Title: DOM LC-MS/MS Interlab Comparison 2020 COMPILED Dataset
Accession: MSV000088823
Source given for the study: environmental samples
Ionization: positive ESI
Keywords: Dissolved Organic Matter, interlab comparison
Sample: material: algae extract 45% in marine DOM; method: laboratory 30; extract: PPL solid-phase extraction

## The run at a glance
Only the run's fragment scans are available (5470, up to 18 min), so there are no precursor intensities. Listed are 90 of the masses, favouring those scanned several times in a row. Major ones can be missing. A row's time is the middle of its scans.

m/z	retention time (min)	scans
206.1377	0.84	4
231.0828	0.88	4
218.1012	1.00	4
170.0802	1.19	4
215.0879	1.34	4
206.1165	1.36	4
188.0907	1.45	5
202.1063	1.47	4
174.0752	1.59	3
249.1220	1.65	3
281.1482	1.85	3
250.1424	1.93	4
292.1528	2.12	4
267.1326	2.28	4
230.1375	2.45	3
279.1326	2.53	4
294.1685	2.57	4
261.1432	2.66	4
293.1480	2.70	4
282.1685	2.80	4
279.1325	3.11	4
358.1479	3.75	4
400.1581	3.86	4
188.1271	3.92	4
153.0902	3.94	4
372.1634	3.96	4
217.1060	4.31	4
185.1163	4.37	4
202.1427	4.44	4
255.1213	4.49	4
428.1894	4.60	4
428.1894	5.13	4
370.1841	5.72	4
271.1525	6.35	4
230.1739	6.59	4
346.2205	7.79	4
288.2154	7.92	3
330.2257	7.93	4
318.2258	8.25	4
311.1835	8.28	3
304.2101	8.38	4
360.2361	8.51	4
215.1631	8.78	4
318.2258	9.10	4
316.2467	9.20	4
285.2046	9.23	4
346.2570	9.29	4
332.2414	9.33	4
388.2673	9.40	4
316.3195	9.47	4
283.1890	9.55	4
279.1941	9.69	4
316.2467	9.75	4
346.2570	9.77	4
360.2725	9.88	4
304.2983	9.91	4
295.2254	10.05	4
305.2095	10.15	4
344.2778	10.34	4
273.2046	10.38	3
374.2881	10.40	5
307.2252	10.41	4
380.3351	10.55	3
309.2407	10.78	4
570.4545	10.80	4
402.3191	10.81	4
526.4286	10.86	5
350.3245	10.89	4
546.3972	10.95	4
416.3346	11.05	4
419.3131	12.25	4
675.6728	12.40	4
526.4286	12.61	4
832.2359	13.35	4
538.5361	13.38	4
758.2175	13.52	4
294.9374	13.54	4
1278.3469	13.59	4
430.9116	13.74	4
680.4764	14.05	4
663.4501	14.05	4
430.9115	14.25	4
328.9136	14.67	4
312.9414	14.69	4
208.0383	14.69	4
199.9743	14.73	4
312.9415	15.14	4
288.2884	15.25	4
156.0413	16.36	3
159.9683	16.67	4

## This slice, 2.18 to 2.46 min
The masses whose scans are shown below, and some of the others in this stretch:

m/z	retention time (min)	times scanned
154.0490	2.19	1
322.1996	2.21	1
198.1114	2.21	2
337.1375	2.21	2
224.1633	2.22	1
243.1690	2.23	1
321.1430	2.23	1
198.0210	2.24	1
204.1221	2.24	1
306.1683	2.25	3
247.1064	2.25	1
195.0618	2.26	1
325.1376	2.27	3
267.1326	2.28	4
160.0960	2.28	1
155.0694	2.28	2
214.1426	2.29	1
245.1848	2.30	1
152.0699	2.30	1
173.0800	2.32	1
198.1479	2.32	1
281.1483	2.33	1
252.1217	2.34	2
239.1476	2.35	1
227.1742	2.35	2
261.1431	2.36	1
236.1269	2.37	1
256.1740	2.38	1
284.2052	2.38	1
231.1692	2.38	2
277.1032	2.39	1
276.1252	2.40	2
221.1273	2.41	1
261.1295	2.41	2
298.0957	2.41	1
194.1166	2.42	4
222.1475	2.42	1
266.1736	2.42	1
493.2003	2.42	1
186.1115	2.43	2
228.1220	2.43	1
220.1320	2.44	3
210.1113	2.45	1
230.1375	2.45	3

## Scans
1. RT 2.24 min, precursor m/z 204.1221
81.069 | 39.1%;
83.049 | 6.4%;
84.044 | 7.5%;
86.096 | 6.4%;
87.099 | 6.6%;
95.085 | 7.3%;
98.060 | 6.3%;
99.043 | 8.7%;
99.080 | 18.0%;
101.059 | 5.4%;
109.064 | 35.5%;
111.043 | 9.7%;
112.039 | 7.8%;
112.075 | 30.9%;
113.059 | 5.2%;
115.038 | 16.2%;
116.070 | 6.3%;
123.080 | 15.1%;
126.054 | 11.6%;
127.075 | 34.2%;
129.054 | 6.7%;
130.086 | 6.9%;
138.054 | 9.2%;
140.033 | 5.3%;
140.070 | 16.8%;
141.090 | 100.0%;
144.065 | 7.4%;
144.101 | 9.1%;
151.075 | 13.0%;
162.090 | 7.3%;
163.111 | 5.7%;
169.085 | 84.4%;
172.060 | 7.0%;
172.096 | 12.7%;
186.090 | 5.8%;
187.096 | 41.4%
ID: Ion formula C9H18NO4+; adduct and structure open.
Peaks:
81.069 C6H9+
83.049 C5H7O+
95.085 C7H11+
99.043 C5H7O2+
99.080 C6H11O+
101.059 C5H9O2+
109.064 C7H9O+
111.043 C6H7O2+
113.059 C6H9O2+ loss of C3H9NO2
115.038 C5H7O3+ loss of C4H11NO
123.080 C8H11O+
127.075 C7H11O2+ loss of C2H7NO2
129.054 C6H9O3+ loss of C3H9NO
141.090 C8H13O2+ loss of CH5NO2
151.075 C9H11O2+ loss of 2 H2O + NH3
169.085 C9H13O3+ loss of H2O + NH3
172.096 C8H14NO3+ loss of CH4O
187.096 C9H15O4+ loss of NH3

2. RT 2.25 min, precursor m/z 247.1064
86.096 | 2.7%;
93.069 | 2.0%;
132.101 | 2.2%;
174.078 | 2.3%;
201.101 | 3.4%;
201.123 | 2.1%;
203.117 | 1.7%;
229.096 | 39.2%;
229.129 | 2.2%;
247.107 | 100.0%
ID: Ion formula C13H15N2O3+; adduct and structure open.
Peaks:
93.069 C7H9+
201.101 C12H13N2O+ loss of CH2O2
203.117 C12H15N2O+ loss of CO2
229.096 C13H13N2O2+ loss of H2O
247.107 precursor

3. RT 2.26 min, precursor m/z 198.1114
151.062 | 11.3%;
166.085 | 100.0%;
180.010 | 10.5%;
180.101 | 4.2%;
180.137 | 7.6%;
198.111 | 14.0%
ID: C10H16NO3+; most likely C10H15NO3 as [M+H]+. No structure assigned.
Peaks:
151.062 C8H9NO2+•
166.085 C9H12NO2+ loss of CH4O
180.101 C10H14NO2+ loss of H2O
198.111 precursor

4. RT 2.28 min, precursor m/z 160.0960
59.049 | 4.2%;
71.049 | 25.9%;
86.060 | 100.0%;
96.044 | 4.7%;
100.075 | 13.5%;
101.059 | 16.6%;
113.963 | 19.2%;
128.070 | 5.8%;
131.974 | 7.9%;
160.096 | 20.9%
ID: C7H14NO3+; most likely C7H13NO3 as [M+H]+. No structure assigned.
Peaks:
59.049 C3H7O+
71.049 C4H7O+ loss of C3H7NO2
86.060 C4H8NO+ loss of C3H6O2
96.044 C5H6NO+
100.075 C5H10NO+ loss of C2H4O2
101.059 C5H9O2+ loss of C2H5NO
128.070 C6H10NO2+ loss of CH4O
160.096 precursor

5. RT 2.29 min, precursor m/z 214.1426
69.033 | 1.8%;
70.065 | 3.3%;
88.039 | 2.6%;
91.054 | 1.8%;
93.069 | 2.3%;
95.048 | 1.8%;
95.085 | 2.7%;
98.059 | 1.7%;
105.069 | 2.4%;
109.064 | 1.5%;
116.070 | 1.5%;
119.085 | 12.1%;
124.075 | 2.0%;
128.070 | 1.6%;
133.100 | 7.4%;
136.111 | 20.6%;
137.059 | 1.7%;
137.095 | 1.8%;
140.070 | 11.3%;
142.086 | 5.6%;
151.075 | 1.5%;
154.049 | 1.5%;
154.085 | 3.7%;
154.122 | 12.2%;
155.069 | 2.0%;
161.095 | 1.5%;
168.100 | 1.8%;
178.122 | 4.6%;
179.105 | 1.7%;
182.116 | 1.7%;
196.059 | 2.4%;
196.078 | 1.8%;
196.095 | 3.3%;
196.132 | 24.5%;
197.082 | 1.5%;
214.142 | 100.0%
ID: Ion formula C11H20NO3+; adduct and structure open.
Peaks:
69.033 C4H5O+
70.065 C4H8N+
88.039 C3H6NO2+
91.054 C7H7+
93.069 C7H9+
95.048 C6H7O+
95.085 C7H11+
98.059 C5H8NO+
105.069 C8H9+
109.064 C7H9O+
116.070 C5H10NO2+ loss of C6H10O
119.085 C9H11+
124.075 C7H10NO+ loss of C4H10O2
128.070 C6H10NO2+ loss of C5H10O
133.100 C10H13+
136.111 C9H14N+ loss of C2H6O3
137.059 C8H9O2+
137.095 C9H13O+ loss of C2H7NO2
140.070 C7H10NO2+ loss of C4H10O
142.086 C7H12NO2+ loss of C4H8O
151.075 C9H11O2+
154.085 C8H12NO2+ loss of C3H8O
154.122 C9H16NO+ loss of C2H4O2
155.069 C8H11O3+ loss of C3H9N
161.095 C11H13O+ loss of 2 H2O + NH3
168.100 C9H14NO2+ loss of C2H6O
178.122 C11H16NO+ loss of 2 H2O
179.105 C11H15O2+ loss of H2O + NH3
182.116 C10H16NO2+ loss of CH4O
196.132 C11H18NO2+ loss of H2O
214.142 precursor

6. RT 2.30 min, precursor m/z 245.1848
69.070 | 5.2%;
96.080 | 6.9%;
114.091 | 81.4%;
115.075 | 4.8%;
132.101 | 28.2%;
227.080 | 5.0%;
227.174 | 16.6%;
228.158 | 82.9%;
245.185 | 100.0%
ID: [M+H]+ of C12H24N2O3, probably N-(6-aminohexanoyl)-6-aminohexanoic acid, NCCCCCC(=O)NCCCCCC(=O)O. Class: Fatty Acyls.
Peaks:
69.070 C5H9+
96.080 C6H10N+
114.091 C6H12NO+
115.075 C6H11O2+
132.101 C6H14NO2+
227.174 C12H23N2O2+ loss of H2O
228.158 C12H22NO3+ loss of NH3
245.185 precursor
Possible structures for C12H24N2O3 [M+H]+ (probability):
N-(6-aminohexanoyl)-6-aminohexanoic acid, NCCCCCC(=O)NCCCCCC(=O)O, p=73%
other, p=27%

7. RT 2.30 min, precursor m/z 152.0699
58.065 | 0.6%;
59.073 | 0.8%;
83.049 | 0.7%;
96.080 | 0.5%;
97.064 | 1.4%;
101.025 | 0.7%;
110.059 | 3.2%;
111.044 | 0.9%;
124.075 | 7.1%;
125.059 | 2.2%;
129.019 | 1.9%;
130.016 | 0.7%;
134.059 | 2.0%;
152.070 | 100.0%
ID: Ion formula C8H10NO2+; adduct and structure open.
Peaks:
83.049 C5H7O+ loss of C3H3NO
96.080 C6H10N+ loss of C2O2
97.064 C6H9O+ loss of C2HNO
110.059 C6H8NO+ loss of C2H2O
111.044 C6H7O2+ loss of C2H3N
124.075 C7H10NO+ loss of CO
125.059 C7H9O2+ loss of HCN
134.059 C8H8NO+ loss of H2O
152.070 precursor

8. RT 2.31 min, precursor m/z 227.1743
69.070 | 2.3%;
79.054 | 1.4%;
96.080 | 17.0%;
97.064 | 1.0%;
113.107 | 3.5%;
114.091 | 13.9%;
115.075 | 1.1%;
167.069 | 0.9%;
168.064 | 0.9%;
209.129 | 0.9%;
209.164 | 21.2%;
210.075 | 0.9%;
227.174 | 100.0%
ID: Appears at about the same time as scan 6, and the two masses fit one molecule, C12H24N2O3, as [M+H]+ there and [M+H-H2O]+ here. The ion is then C12H23N2O2+.
Peaks:
69.070 C5H9+
79.054 C6H7+
96.080 C6H10N+
97.064 C6H9O+
113.107 C6H13N2+
114.091 C6H12NO+
115.075 C6H11O2+
209.164 C12H21N2O+ loss of H2O
227.174 precursor

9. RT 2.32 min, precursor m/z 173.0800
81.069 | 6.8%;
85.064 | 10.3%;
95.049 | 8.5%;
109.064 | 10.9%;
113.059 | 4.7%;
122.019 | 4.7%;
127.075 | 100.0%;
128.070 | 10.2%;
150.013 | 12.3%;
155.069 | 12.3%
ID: C8H13O4+; most likely C8H12O4 as [M+H]+. No structure assigned.
Peaks:
81.069 C6H9+ loss of C2H4O4
85.064 C5H9O+ loss of C3H4O3
95.049 C6H7O+ loss of C2H6O3
109.064 C7H9O+ loss of CH2O2 + H2O
113.059 C6H9O2+ loss of C2H4O2
127.075 C7H11O2+ loss of CH2O2
155.069 C8H11O3+ loss of H2O

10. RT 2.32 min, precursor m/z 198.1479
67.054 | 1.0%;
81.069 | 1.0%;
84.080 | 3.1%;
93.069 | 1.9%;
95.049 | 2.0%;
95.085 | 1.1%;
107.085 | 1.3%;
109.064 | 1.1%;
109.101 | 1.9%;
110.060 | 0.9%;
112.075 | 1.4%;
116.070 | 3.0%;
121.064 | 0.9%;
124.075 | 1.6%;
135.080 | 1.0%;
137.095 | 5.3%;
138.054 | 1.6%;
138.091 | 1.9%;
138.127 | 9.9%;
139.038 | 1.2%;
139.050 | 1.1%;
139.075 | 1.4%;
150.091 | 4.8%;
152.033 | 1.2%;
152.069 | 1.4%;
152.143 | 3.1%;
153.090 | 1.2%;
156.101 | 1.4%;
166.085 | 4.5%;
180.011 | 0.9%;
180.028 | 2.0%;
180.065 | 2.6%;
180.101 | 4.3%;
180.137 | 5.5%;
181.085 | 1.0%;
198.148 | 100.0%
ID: Ion formula C11H20NO2+; adduct and structure open.
Peaks:
67.054 C5H7+
81.069 C6H9+
84.080 C5H10N+
93.069 C7H9+
95.049 C6H7O+
95.085 C7H11+
107.085 C8H11+ loss of C3H9NO2
109.064 C7H9O+ loss of C4H11NO
109.101 C8H13+ loss of C3H7NO2
110.060 C6H8NO+ loss of C5H12O
112.075 C6H10NO+ loss of C5H10O
116.070 C5H10NO2+ loss of C6H10
121.064 C8H9O+
124.075 C7H10NO+ loss of C4H10O
135.080 C9H11O+
137.095 C9H13O+ loss of C2H7NO
138.091 C8H12NO+ loss of C3H8O
138.127 C9H16N+ loss of C2H4O2
139.075 C8H11O2+ loss of C3H9N
150.091 C9H12NO+
152.143 C10H18N+ loss of CH2O2
153.090 C9H13O2+ loss of C2H7N
156.101 C8H14NO2+ loss of C3H6
180.137 C11H18NO+ loss of H2O
198.148 precursor

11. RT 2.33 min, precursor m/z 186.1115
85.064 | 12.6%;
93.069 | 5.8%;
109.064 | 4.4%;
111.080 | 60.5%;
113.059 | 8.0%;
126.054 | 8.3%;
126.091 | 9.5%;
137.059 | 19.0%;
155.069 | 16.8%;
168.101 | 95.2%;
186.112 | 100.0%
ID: Ion formula C9H16NO3+; adduct and structure open.
Peaks:
85.064 C5H9O+
93.069 C7H9+ loss of C2H7NO3
109.064 C7H9O+ loss of C2H7NO2
111.080 C7H11O+ loss of C2H5NO2
113.059 C6H9O2+ loss of C3H7NO
126.054 C6H8NO2+ loss of C3H8O
126.091 C7H12NO+ loss of C2H4O2
137.059 C8H9O2+
155.069 C8H11O3+ loss of CH5N
168.101 C9H14NO2+ loss of H2O
186.112 precursor

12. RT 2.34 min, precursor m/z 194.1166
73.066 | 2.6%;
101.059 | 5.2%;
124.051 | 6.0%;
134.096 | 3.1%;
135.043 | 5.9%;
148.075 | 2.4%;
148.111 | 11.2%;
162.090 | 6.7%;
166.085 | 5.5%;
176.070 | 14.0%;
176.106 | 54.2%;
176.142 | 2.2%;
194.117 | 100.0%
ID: Ion formula C11H16NO2+; adduct and structure open.
Peaks:
101.059 C5H9O2+ loss of C6H7N
124.051 C7H8O2+•
134.096 C9H12N+ loss of C2H4O2
135.043 C8H7O2+ loss of C3H9N
148.075 C9H10NO+ loss of C2H6O
148.111 C10H14N+ loss of CH2O2
162.090 C10H12NO+ loss of CH4O
166.085 C9H12NO2+ loss of C2H4
176.106 C11H14NO+ loss of H2O
194.117 precursor

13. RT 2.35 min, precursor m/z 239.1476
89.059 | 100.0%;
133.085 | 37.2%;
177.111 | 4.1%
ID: Ion formula C10H23O6+; adduct and structure open. Class: Organooxygen compounds. May be an in-source fragment.
Peaks:
89.059 C4H9O2+
133.085 C6H13O3+
177.111 C8H17O4+ loss of C2H6O2

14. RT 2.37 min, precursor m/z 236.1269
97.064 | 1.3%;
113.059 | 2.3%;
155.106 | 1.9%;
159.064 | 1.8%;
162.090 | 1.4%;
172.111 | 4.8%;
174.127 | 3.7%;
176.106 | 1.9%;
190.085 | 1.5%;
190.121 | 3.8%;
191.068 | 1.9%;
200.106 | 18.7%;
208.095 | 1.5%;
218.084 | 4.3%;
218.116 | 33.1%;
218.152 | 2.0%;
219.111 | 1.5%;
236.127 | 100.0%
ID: C13H18NO3+; most likely C13H17NO3 as [M+H]+. No structure assigned.
Peaks:
97.064 C6H9O+
113.059 C6H9O2+
155.106 C9H15O2+ loss of C4H3NO
162.090 C10H12NO+ loss of C3H6O2
172.111 C12H14N+ loss of CH2O2 + H2O
174.127 C12H16N+ loss of CH2O3
176.106 C11H14NO+ loss of C2H4O2
190.085 C11H12NO2+ loss of C2H6O
190.121 C12H16NO+ loss of CH2O2
200.106 C13H14NO+ loss of 2 H2O
208.095 C11H14NO3+ loss of C2H4
218.116 C13H16NO2+ loss of H2O
236.127 precursor
Possible structures for C13H17NO3 [M+H]+ (probability):
Virosine B, O=C1C=C2CC3C(O)CC2(O1)C1CCCCN31, p=8%
O=C1C=C2CC(O)C3CC2(O1)C1CCCCN31, p=4%
other, p=88%

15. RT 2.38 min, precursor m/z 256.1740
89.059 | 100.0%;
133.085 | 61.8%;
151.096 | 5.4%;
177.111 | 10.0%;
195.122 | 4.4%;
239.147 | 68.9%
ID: [M+NH4]+ of C10H22O6: pentaethylene glycol, OCCOCCOCCOCCOCCO. Class: Organooxygen compounds.
Peaks:
89.059 C4H9O2+
133.085 C6H13O3+
151.096 C6H15O4+
177.111 C8H17O4+
195.122 C8H19O5+ loss of C2H7NO
239.147 C10H23O6+ loss of NH3
Possible structures for C10H22O6 [M+NH4]+ (probability):
pentaethylene glycol, OCCOCCOCCOCCOCCO, p=91%
other, p=9%

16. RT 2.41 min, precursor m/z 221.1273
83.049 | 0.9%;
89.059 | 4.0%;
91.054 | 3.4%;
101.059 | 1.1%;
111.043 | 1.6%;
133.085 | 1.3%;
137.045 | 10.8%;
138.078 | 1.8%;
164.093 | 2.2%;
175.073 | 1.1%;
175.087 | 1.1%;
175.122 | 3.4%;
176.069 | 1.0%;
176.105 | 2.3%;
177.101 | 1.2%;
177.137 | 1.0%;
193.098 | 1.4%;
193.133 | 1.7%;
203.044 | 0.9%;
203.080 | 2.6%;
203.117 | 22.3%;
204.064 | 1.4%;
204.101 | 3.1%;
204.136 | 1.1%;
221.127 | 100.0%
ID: Ion formula C12H17N2O2+; adduct and structure open.
Peaks:
83.049 C5H7O+
91.054 C7H7+
101.059 C5H9O2+
111.043 C6H7O2+
164.093 C9H12N2O+•
175.122 C11H15N2+ loss of CH2O2
176.069 C10H10NO2+ loss of C2H7N
176.105 C11H14NO+ loss of CH3NO
177.101 C10H13N2O+ loss of C2H4O
177.137 C11H17N2+ loss of CO2
193.133 C11H17N2O+ loss of CO
203.117 C12H15N2O+ loss of H2O
204.101 C12H14NO2+ loss of NH3
221.127 precursor

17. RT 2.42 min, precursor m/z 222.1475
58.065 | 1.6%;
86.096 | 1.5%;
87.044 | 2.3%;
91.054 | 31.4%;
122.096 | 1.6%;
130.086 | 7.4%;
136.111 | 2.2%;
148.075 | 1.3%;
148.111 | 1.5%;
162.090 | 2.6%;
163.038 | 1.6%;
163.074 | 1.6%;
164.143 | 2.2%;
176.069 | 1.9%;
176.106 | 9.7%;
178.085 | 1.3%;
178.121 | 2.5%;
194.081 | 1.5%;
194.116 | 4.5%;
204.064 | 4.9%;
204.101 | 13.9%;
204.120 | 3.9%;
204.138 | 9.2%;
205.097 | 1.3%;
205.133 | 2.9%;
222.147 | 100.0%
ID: Ion formula C13H20NO2+; adduct and structure open.
Peaks:
58.065 C3H8N+
86.096 C5H12N+
87.044 C4H7O2+
91.054 C7H7+
122.096 C8H12N+
130.086 C6H12NO2+ loss of C7H8
136.111 C9H14N+ loss of C4H6O2
148.075 C9H10NO+ loss of C4H10O
148.111 C10H14N+ loss of C3H6O2
162.090 C10H12NO+ loss of C3H8O
163.074 C10H11O2+ loss of C3H9N
164.143 C11H18N+ loss of C2H2O2
176.106 C11H14NO+ loss of C2H6O
178.085 C10H12NO2+ loss of C3H8
178.121 C11H16NO+ loss of C2H4O
194.116 C11H16NO2+ loss of C2H4
204.138 C13H18NO+ loss of H2O
222.147 precursor

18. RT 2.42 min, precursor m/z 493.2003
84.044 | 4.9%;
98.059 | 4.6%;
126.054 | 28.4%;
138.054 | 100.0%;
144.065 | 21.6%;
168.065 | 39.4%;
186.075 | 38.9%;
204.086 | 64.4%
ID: Ion formula C20H33N2O12+; adduct and structure open.
Peaks:
84.044 C4H6NO+
98.059 C5H8NO+
126.054 C6H8NO2+
138.054 C7H8NO2+
144.065 C6H10NO3+
168.065 C8H10NO3+
186.075 C8H12NO4+
204.086 C8H14NO5+

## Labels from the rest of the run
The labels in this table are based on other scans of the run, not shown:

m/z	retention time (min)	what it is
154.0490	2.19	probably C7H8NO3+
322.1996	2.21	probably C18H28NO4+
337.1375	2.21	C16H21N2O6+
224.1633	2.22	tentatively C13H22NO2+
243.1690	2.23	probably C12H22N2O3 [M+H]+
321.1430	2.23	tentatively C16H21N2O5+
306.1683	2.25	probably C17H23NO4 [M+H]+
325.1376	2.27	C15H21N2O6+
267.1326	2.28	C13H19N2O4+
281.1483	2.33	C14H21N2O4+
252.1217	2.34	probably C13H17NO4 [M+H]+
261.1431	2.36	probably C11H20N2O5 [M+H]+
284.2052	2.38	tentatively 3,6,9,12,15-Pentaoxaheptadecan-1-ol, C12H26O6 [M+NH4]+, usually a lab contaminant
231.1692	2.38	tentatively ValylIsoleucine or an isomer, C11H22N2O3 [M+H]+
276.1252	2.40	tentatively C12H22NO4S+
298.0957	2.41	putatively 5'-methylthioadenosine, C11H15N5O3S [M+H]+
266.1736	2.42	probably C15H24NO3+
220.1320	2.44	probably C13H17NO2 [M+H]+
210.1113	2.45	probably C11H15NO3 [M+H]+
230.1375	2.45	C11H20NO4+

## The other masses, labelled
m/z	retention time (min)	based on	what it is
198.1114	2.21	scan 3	probably C10H15NO3 [M+H]+
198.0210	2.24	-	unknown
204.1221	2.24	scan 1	C9H18NO4+
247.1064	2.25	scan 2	C13H15N2O3+
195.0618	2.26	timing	probably [M+Na]+ of the molecule that gives 173.0800 (C8H12O4)
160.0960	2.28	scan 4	probably C7H13NO3 [M+H]+
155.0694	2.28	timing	probably [M+H-H2O]+ of the molecule that gives 173.0800 (C8H12O4)
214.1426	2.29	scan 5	C11H20NO3+
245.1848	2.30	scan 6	likely N-(6-aminohexanoyl)-6-aminohexanoic acid, C12H24N2O3 [M+H]+, usually a lab contaminant
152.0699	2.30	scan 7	C8H10NO2+
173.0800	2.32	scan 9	probably C8H12O4 [M+H]+
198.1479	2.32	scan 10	C11H20NO2+
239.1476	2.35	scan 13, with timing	probably [M+H]+ of the molecule that gives 256.1740 (pentaethylene glycol), usually a lab contaminant
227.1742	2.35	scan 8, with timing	probably [M+H-H2O]+ of the molecule that gives 245.1848 (likely N-(6-aminohexanoyl)-6-aminohexanoic acid), usually a lab contaminant
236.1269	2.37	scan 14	probably C13H17NO3 [M+H]+
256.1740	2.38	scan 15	pentaethylene glycol, C10H22O6 [M+NH4]+, usually a lab contaminant
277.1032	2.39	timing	probably [M+K]+ of the molecule that gives 256.1740 (pentaethylene glycol), usually a lab contaminant
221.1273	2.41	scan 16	C12H17N2O2+
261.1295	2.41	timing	probably [M+Na]+ of the molecule that gives 256.1740 (pentaethylene glycol), usually a lab contaminant
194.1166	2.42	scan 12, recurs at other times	C11H16NO2+ (perhaps background, or a peak's tail)
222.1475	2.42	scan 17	C13H20NO2+
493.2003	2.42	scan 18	C20H33N2O12+
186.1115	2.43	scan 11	C9H16NO3+
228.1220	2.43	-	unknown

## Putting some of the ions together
- At 2.30 min, 2 masses probably come from one molecule, likely N-(6-aminohexanoyl)-6-aminohexanoic acid (C12H24N2O3), usually a lab contaminant: 245.1848 [M+H]+ and 227.1742 [M+H-H2O]+.
- At 2.32 min, 3 masses probably come from one molecule, C8H12O4: 173.0800 [M+H]+, 195.0618 [M+Na]+ and 155.0694 [M+H-H2O]+.
- At 2.38 min, 4 masses probably come from one molecule, pentaethylene glycol (C10H22O6), usually a lab contaminant: 256.1740 [M+NH4]+, 239.1476 [M+H]+, 261.1295 [M+Na]+ and 277.1032 [M+K]+.